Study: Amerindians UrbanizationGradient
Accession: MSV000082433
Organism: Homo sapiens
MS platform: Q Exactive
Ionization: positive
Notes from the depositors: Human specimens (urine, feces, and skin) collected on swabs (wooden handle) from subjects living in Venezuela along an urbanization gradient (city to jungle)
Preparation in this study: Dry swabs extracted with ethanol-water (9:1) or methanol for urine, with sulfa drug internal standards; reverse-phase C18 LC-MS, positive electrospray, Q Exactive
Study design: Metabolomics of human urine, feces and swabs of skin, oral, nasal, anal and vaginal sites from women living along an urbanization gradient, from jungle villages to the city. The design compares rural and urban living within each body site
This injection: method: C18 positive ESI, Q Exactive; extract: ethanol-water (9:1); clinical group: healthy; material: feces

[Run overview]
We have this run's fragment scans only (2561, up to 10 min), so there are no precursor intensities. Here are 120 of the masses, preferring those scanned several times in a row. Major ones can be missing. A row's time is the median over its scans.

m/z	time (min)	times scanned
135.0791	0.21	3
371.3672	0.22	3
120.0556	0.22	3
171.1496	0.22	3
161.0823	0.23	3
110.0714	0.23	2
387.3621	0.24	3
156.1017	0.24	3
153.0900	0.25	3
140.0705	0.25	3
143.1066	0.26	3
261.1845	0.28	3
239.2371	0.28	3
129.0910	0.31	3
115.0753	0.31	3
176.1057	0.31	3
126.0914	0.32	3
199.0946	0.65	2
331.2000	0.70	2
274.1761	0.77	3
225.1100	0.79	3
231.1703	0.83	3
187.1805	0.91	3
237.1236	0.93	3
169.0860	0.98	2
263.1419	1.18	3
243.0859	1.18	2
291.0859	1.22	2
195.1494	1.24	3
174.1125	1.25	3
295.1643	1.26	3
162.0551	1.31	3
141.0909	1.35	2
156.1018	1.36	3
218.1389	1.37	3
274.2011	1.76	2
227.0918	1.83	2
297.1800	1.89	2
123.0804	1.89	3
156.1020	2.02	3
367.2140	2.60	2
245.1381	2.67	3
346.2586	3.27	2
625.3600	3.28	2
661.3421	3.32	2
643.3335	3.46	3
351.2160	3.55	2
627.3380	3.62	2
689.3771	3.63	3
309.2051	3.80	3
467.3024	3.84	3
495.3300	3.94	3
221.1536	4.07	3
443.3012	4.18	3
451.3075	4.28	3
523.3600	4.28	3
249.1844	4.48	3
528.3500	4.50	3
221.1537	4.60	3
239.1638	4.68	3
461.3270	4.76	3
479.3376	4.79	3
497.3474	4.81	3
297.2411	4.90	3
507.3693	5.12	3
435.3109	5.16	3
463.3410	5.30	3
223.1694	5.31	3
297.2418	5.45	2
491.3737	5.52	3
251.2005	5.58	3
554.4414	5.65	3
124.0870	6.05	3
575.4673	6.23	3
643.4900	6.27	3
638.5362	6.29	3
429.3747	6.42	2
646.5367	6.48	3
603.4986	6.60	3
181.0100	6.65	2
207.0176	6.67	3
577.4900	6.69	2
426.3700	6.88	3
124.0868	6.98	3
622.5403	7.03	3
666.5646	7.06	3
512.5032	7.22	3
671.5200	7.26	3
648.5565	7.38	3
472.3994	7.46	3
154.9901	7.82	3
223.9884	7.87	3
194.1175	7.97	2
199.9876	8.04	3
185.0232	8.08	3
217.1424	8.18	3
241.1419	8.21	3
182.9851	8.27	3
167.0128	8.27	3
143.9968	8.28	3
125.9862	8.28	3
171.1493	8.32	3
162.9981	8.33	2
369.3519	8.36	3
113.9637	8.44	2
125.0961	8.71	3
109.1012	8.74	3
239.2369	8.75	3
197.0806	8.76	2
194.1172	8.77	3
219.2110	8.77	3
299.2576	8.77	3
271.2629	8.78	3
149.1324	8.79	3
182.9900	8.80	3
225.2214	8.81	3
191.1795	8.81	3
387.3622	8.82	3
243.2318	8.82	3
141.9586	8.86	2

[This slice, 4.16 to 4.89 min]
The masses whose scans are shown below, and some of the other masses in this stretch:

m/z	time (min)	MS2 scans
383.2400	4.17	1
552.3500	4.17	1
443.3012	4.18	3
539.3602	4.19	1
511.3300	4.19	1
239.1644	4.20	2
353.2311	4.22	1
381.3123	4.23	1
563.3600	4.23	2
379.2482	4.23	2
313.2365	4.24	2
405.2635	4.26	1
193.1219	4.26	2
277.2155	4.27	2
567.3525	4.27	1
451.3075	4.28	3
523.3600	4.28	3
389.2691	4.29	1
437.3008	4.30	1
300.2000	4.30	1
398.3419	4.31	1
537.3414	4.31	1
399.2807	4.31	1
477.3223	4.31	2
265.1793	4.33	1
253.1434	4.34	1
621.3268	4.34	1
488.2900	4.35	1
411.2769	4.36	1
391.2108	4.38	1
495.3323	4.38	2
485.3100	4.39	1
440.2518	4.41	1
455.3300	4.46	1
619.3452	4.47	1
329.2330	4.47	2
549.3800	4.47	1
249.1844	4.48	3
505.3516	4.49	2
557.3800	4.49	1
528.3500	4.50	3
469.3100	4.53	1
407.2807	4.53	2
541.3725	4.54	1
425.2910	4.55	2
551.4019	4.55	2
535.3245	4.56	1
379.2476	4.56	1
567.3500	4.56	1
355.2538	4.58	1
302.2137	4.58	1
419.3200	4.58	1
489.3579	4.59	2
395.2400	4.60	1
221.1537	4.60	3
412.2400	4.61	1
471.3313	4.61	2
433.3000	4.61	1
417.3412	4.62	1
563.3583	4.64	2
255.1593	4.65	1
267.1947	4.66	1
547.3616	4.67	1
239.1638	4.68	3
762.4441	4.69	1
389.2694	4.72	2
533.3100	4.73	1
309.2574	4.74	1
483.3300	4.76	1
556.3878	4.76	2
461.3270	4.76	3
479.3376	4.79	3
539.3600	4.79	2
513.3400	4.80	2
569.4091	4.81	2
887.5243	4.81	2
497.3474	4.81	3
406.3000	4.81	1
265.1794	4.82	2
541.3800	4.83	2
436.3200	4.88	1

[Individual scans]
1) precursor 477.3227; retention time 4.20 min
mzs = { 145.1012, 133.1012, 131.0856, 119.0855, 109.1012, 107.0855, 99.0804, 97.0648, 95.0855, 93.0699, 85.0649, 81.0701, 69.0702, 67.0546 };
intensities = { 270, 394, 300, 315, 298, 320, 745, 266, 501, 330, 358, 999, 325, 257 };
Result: Best ion formula, uncertain: C28H45O6+. Another ion of the same compound would help confirm this. Confidence 0.85.

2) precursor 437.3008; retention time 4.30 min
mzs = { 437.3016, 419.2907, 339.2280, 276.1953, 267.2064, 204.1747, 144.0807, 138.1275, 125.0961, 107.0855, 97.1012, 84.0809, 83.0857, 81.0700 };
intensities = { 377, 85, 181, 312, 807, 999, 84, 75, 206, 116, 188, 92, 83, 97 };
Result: Best ion formula, uncertain: C24H41N2O5+. Confidence 0.64.

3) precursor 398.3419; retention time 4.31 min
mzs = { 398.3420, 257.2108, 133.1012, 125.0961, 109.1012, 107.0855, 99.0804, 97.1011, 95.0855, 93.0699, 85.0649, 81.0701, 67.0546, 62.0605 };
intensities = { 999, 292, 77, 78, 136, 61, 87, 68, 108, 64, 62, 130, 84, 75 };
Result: Best ion formula, uncertain: C27H44NO+. Another ion of the same compound would help confirm this. Confidence 0.60.

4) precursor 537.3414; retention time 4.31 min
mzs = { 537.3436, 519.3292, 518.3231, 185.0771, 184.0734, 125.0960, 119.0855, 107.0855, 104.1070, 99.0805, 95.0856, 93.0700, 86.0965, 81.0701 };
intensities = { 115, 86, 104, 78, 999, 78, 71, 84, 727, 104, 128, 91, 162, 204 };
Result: Small ions: 104.1070 C5H14NO+, 95.0856 C7H11+, 93.0700 C7H9+, 86.0965 C5H12N+, 81.0701 C6H9+. Commonly read as 104.1070 (choline), though other structures fit. No confident formula. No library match.

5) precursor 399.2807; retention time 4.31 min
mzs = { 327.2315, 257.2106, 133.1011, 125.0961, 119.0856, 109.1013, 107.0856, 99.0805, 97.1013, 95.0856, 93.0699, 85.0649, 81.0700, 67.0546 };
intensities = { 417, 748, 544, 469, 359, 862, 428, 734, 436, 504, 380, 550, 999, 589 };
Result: Small ions: 109.1013 C8H13+, 97.1013 C7H13+, 95.0856 C7H11+, 81.0700 C6H9+, 67.0546 C5H7+. No confident formula. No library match.

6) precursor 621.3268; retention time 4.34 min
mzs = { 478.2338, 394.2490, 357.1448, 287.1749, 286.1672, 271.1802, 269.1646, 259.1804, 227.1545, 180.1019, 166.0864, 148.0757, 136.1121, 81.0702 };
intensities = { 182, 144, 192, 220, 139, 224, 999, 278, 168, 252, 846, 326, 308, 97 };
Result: Small ions: 136.1121 C9H14N+, 81.0702 C6H9+. Tentative formulas, best first: C34H45N4O7+ 0.09. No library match.

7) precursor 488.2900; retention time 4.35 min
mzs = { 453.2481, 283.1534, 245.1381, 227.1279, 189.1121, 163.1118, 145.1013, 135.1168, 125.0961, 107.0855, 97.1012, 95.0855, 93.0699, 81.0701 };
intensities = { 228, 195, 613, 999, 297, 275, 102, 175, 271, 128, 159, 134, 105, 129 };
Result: Small ions: 107.0855 C8H11+, 97.1012 C7H13+, 95.0855 C7H11+, 93.0699 C7H9+, 81.0701 C6H9+. No confident formula. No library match.

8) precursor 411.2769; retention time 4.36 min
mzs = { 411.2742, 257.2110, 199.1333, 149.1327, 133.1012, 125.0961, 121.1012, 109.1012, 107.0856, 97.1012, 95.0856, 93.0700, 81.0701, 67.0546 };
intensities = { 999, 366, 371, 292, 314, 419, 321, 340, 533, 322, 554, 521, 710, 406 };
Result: Best ion formula, uncertain: C23H39O6+. A better scan would help confirm this. Confidence 0.83.

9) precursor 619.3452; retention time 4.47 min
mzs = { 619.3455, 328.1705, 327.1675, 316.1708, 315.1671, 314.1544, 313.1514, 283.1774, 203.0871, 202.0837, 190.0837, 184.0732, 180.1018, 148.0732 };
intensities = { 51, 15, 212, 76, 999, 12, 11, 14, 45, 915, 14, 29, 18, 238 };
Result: Likely Stercobilinogen, CCC1C(=O)NC(Cc2[nH]c(Cc3[nH]c(CC4NC(=O)C(C)C4CC)c(C)c3CCC(=O)O)c(CCC(=O)O)c2C)C1C (C33H48N4O6, [M+Na]+). Confidence 0.77.
Structure candidates for C33H48N4O6 [M+Na]+, most likely first: Stercobilinogen, CCC1C(=O)NC(Cc2[nH]c(Cc3[nH]c(CC4NC(=O)C(C)C4CC)c(C)c3CCC(=O)O)c(CCC(=O)O)c2C)C1C, p=0.77 | something else, p=0.23

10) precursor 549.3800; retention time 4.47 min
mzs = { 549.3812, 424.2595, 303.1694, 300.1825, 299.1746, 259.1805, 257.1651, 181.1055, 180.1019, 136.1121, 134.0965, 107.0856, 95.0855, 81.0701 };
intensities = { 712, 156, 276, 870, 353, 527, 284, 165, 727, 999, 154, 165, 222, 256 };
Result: Small ions: 136.1121 C9H14N+, 134.0965 C9H12N+, 107.0856 C8H11+, 95.0855 C7H11+, 81.0701 C6H9+. No confident formula. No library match.

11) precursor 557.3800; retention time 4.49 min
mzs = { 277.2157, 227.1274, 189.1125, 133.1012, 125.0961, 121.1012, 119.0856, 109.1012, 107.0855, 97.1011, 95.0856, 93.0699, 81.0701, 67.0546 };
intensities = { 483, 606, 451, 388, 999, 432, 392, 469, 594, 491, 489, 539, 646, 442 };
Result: Small ions: 107.0855 C8H11+, 97.1011 C7H13+, 95.0856 C7H11+, 93.0699 C7H9+, 81.0701 C6H9+. Tentative formulas, best first: C29H53N2O8+ 0.17; C34H53O6+ 0.10. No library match.

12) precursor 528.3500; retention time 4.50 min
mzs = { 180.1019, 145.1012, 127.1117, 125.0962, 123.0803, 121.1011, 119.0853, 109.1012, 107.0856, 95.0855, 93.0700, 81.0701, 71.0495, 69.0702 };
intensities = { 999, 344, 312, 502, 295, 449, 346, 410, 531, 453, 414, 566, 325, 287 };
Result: Best ion formula, uncertain: C28H50NO8+. A better scan would help confirm this. Confidence 0.87.

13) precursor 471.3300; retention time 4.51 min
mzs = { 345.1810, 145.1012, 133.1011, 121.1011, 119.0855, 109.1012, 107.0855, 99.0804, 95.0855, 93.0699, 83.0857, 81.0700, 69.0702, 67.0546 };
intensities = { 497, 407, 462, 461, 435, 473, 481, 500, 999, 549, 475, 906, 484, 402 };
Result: Best ion formula, uncertain: C24H48NaO7+. Another ion of the same compound would help confirm this. Confidence 0.80.

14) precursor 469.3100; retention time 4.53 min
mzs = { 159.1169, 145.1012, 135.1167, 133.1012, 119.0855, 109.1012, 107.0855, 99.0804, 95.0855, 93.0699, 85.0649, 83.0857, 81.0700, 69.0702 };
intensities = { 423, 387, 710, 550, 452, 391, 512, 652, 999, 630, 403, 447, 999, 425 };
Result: Small ions: 119.0855 C9H11+, 107.0855 C8H11+, 95.0855 C7H11+, 93.0699 C7H9+, 81.0700 C6H9+. Tentative formulas, best first: C33H41O2+ 0.44. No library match.

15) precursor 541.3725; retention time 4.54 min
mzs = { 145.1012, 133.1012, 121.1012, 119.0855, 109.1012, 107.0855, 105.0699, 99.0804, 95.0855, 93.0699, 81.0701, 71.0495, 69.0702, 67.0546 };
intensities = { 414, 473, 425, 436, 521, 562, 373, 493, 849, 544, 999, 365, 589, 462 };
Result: Small ions: 107.0855 C8H11+, 95.0855 C7H11+, 93.0699 C7H9+, 81.0701 C6H9+, 69.0702 C5H9+. Tentative formulas, best first: C30H53O8+ 0.51. If right, neutral C30H52O8, [M+H]+. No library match.

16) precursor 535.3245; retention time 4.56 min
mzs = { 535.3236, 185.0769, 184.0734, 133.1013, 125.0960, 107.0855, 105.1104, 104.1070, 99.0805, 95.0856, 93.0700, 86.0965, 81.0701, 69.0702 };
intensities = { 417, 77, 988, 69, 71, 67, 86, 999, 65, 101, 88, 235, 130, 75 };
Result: Small ions: 104.1070 C5H14NO+, 95.0856 C7H11+, 93.0700 C7H9+, 86.0965 C5H12N+, 81.0701 C6H9+. Commonly read as 104.1070 (choline), though other structures fit. No confident formula. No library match.

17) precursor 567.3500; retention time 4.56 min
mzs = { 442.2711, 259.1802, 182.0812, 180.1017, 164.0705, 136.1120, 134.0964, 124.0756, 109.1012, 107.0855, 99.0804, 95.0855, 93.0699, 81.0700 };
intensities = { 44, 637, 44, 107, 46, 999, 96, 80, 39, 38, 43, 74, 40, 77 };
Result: Small ions: 136.1120 C9H14N+, 134.0964 C9H12N+, 95.0855 C7H11+, 81.0700 C6H9+. No confident formula. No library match.

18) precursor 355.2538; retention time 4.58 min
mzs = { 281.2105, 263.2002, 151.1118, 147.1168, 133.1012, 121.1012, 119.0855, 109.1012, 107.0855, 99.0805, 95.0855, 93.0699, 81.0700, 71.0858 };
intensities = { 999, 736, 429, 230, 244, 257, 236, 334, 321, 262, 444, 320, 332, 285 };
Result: Small ions: 109.1012 C8H13+, 107.0855 C8H11+, 95.0855 C7H11+, 93.0699 C7H9+, 81.0700 C6H9+. No confident formula. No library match.

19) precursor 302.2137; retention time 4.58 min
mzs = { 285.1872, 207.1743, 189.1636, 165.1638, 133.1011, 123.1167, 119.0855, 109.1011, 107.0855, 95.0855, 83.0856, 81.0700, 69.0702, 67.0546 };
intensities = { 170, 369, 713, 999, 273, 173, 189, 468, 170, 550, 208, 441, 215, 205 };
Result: Neutral losses: NH3 to 285.1872. Best ion formula, uncertain: C16H32NO2S+. Confidence 0.81.

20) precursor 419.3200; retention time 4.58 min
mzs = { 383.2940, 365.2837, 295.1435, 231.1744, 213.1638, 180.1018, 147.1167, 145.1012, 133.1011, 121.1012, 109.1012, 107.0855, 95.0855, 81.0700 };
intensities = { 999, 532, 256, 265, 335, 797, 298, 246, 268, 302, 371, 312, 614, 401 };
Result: Small ions: 147.1167 C11H15+, 109.1012 C8H13+, 107.0855 C8H11+, 95.0855 C7H11+, 81.0700 C6H9+. No confident formula. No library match.

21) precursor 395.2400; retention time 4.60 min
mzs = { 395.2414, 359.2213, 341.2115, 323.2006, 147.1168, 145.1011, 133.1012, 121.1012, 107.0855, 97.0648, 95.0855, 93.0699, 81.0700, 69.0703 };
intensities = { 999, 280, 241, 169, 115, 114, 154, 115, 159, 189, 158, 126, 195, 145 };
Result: C20H36NaO6+; most likely C20H36O6 as [M+Na]+. No structure assigned. A better scan would help confirm this. Confidence 0.71.

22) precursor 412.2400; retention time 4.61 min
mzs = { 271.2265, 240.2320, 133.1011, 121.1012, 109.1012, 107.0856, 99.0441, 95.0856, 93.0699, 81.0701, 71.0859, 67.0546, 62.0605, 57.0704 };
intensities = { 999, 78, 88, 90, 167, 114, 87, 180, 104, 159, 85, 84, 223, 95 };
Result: Small ions: 109.1012 C8H13+, 107.0856 C8H11+, 95.0856 C7H11+, 81.0701 C6H9+, 62.0605 C2H8NO+. No confident formula. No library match.

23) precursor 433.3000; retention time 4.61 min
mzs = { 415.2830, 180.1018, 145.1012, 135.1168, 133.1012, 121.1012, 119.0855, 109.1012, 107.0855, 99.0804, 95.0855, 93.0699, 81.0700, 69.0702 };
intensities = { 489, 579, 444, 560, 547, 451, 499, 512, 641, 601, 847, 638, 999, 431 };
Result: Small ions: 109.1012 C8H13+, 107.0855 C8H11+, 95.0855 C7H11+, 93.0699 C7H9+, 81.0700 C6H9+. No confident formula. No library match.

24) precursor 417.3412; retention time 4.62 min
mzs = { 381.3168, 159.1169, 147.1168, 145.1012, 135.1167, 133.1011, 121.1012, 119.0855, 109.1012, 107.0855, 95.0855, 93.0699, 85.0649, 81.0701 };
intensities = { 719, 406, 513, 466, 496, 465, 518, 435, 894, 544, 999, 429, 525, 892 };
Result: Small ions: 147.1168 C11H15+, 109.1012 C8H13+, 107.0855 C8H11+, 95.0855 C7H11+, 81.0701 C6H9+. Tentative formulas, best first: C24H49O3S+ 0.10. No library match.

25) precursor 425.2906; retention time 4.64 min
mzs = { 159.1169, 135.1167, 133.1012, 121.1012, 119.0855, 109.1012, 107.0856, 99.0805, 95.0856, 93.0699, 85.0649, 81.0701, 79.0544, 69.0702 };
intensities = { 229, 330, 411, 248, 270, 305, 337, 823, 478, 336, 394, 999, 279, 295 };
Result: C24H41O6+; most likely C24H40O6 as [M+H]+. No structure assigned. Confidence 0.77.
Structure candidates for C24H40O6 [M+H]+, most likely first: muqubilone, CC(=O)CCCC(C)(C)C(=O)CCC(C)=CCCC1(C)CCC(C(C)C(=O)O)OO1, p=0.23 | CCC1C(CCCCCCC2(C)CC(C)(CC(=O)O)OO2)C2C(O)C(O)C=C(C)C12, p=0.04 | something else, p=0.73

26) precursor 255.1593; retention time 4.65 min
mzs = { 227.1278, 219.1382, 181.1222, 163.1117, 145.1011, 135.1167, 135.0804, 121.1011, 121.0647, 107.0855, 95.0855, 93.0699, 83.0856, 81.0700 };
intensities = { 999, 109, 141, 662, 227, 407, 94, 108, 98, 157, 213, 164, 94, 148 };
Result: Ion formula C14H23O4+; adduct and structure open. Confidence 1.00.

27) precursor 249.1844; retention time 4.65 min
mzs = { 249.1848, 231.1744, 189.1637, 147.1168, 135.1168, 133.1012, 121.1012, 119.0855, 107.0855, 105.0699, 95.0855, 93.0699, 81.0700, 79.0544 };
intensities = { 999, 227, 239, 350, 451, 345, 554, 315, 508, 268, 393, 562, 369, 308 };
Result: Ion formula C16H25O2+; adduct and structure open. Confidence 1.00.

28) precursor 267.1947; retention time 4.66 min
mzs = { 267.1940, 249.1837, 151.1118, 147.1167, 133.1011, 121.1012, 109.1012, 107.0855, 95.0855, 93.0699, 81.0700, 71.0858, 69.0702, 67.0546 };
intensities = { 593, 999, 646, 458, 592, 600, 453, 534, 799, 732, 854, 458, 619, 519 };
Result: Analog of FA 18:3;O; mass difference -28.0313, -C2H4. That gives C16H26O3 ([M+H]+). Probably C2H4 fewer (chain two carbons shorter); the site is not known. Treat the relationship as a lead only.

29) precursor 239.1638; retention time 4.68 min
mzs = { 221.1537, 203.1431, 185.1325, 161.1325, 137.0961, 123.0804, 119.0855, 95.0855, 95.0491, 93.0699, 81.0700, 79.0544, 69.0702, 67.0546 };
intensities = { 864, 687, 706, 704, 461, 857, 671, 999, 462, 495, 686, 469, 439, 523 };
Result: Level 3: related to the [M+H-H2O]+ ion of 5-hydroxyculmorin, CC1(C)C(O)CCC2(C)C3C(O)CC2(C)C(O)C31, with +O -CH2 (+1.9793 Da). That gives C14H23O3+. The formula is firmer than the structure.

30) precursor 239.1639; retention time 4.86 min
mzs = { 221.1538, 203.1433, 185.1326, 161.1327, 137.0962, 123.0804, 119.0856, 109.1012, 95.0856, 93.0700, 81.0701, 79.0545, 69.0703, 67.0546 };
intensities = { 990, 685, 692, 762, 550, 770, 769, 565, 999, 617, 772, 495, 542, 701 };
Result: Ion formula C14H23O3+; adduct and structure open. Confidence 0.99.

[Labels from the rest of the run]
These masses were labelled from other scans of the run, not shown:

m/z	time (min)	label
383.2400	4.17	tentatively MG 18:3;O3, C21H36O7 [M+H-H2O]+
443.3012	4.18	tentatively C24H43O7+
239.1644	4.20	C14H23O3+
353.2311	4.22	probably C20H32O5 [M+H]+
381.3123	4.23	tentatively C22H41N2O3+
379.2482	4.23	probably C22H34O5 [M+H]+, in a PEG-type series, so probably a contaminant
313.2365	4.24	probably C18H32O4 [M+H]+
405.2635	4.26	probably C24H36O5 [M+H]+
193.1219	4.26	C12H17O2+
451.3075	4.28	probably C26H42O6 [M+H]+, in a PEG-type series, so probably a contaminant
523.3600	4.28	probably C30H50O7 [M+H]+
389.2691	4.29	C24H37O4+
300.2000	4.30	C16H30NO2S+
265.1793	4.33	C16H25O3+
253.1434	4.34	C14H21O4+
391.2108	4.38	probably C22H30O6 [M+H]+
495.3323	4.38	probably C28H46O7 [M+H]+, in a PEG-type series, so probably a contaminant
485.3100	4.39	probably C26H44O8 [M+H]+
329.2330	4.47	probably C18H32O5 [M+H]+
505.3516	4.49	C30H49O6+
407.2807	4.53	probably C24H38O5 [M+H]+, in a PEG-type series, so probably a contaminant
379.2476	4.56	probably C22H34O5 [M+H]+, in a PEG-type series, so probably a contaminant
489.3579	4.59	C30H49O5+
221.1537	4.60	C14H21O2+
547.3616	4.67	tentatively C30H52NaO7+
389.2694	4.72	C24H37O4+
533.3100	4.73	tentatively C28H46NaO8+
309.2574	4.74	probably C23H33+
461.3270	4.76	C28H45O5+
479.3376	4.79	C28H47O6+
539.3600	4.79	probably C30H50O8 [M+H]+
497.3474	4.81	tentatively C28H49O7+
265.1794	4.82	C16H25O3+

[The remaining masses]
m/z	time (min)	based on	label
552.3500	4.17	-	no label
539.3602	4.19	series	probably a PEG-type polymer or detergent, one of a series 44.026 Da apart in neutral mass
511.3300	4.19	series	probably a PEG-type polymer or detergent, one of a series 44.026 Da apart in neutral mass
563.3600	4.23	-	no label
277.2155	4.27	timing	probably [M+H-2H2O]+ of the molecule that gives 313.2365 (C18H32O4)
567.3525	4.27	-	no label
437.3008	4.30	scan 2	tentatively C24H41N2O5+
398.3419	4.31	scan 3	tentatively C27H44NO+
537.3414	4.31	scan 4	no label
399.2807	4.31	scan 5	no label
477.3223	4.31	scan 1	tentatively C28H45O6+
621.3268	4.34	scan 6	no label
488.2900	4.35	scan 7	no label
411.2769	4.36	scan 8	tentatively C23H39O6+
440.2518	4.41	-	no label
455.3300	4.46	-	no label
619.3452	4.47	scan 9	likely Stercobilinogen, C33H48N4O6 [M+Na]+
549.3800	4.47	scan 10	no label
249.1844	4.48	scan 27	C16H25O2+
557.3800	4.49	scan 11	no label
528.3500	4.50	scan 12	tentatively C28H50NO8+
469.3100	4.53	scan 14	no label
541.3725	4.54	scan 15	no label
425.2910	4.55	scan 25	probably C24H40O6 [M+H]+
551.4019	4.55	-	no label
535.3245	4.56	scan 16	no label
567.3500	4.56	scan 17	no label
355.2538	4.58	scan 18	no label
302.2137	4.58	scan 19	tentatively C16H32NO2S+
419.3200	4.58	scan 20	no label
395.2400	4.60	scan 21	probably C20H36O6 [M+Na]+
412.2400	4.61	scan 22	no label
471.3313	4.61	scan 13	tentatively C24H48NaO7+
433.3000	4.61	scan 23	no label
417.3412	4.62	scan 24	no label
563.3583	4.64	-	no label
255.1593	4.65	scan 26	C14H23O4+
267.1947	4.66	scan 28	probably C16H26O3 [M+H]+
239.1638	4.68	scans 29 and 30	C14H23O3+
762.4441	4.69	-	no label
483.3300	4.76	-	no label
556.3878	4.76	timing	probably [M+NH4]+ of the molecule that gives 539.3600 (C30H50O8)
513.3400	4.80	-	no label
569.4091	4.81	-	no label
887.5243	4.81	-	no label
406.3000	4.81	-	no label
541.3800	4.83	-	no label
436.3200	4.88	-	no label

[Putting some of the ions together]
- At 4.24 min, 2 masses probably come from one molecule, C18H32O4: 313.2365 [M+H]+ and 277.2155 [M+H-2H2O]+.
- At 4.79 min, 2 masses probably come from one molecule, C30H50O8: 539.3600 [M+H]+ and 556.3878 [M+NH4]+.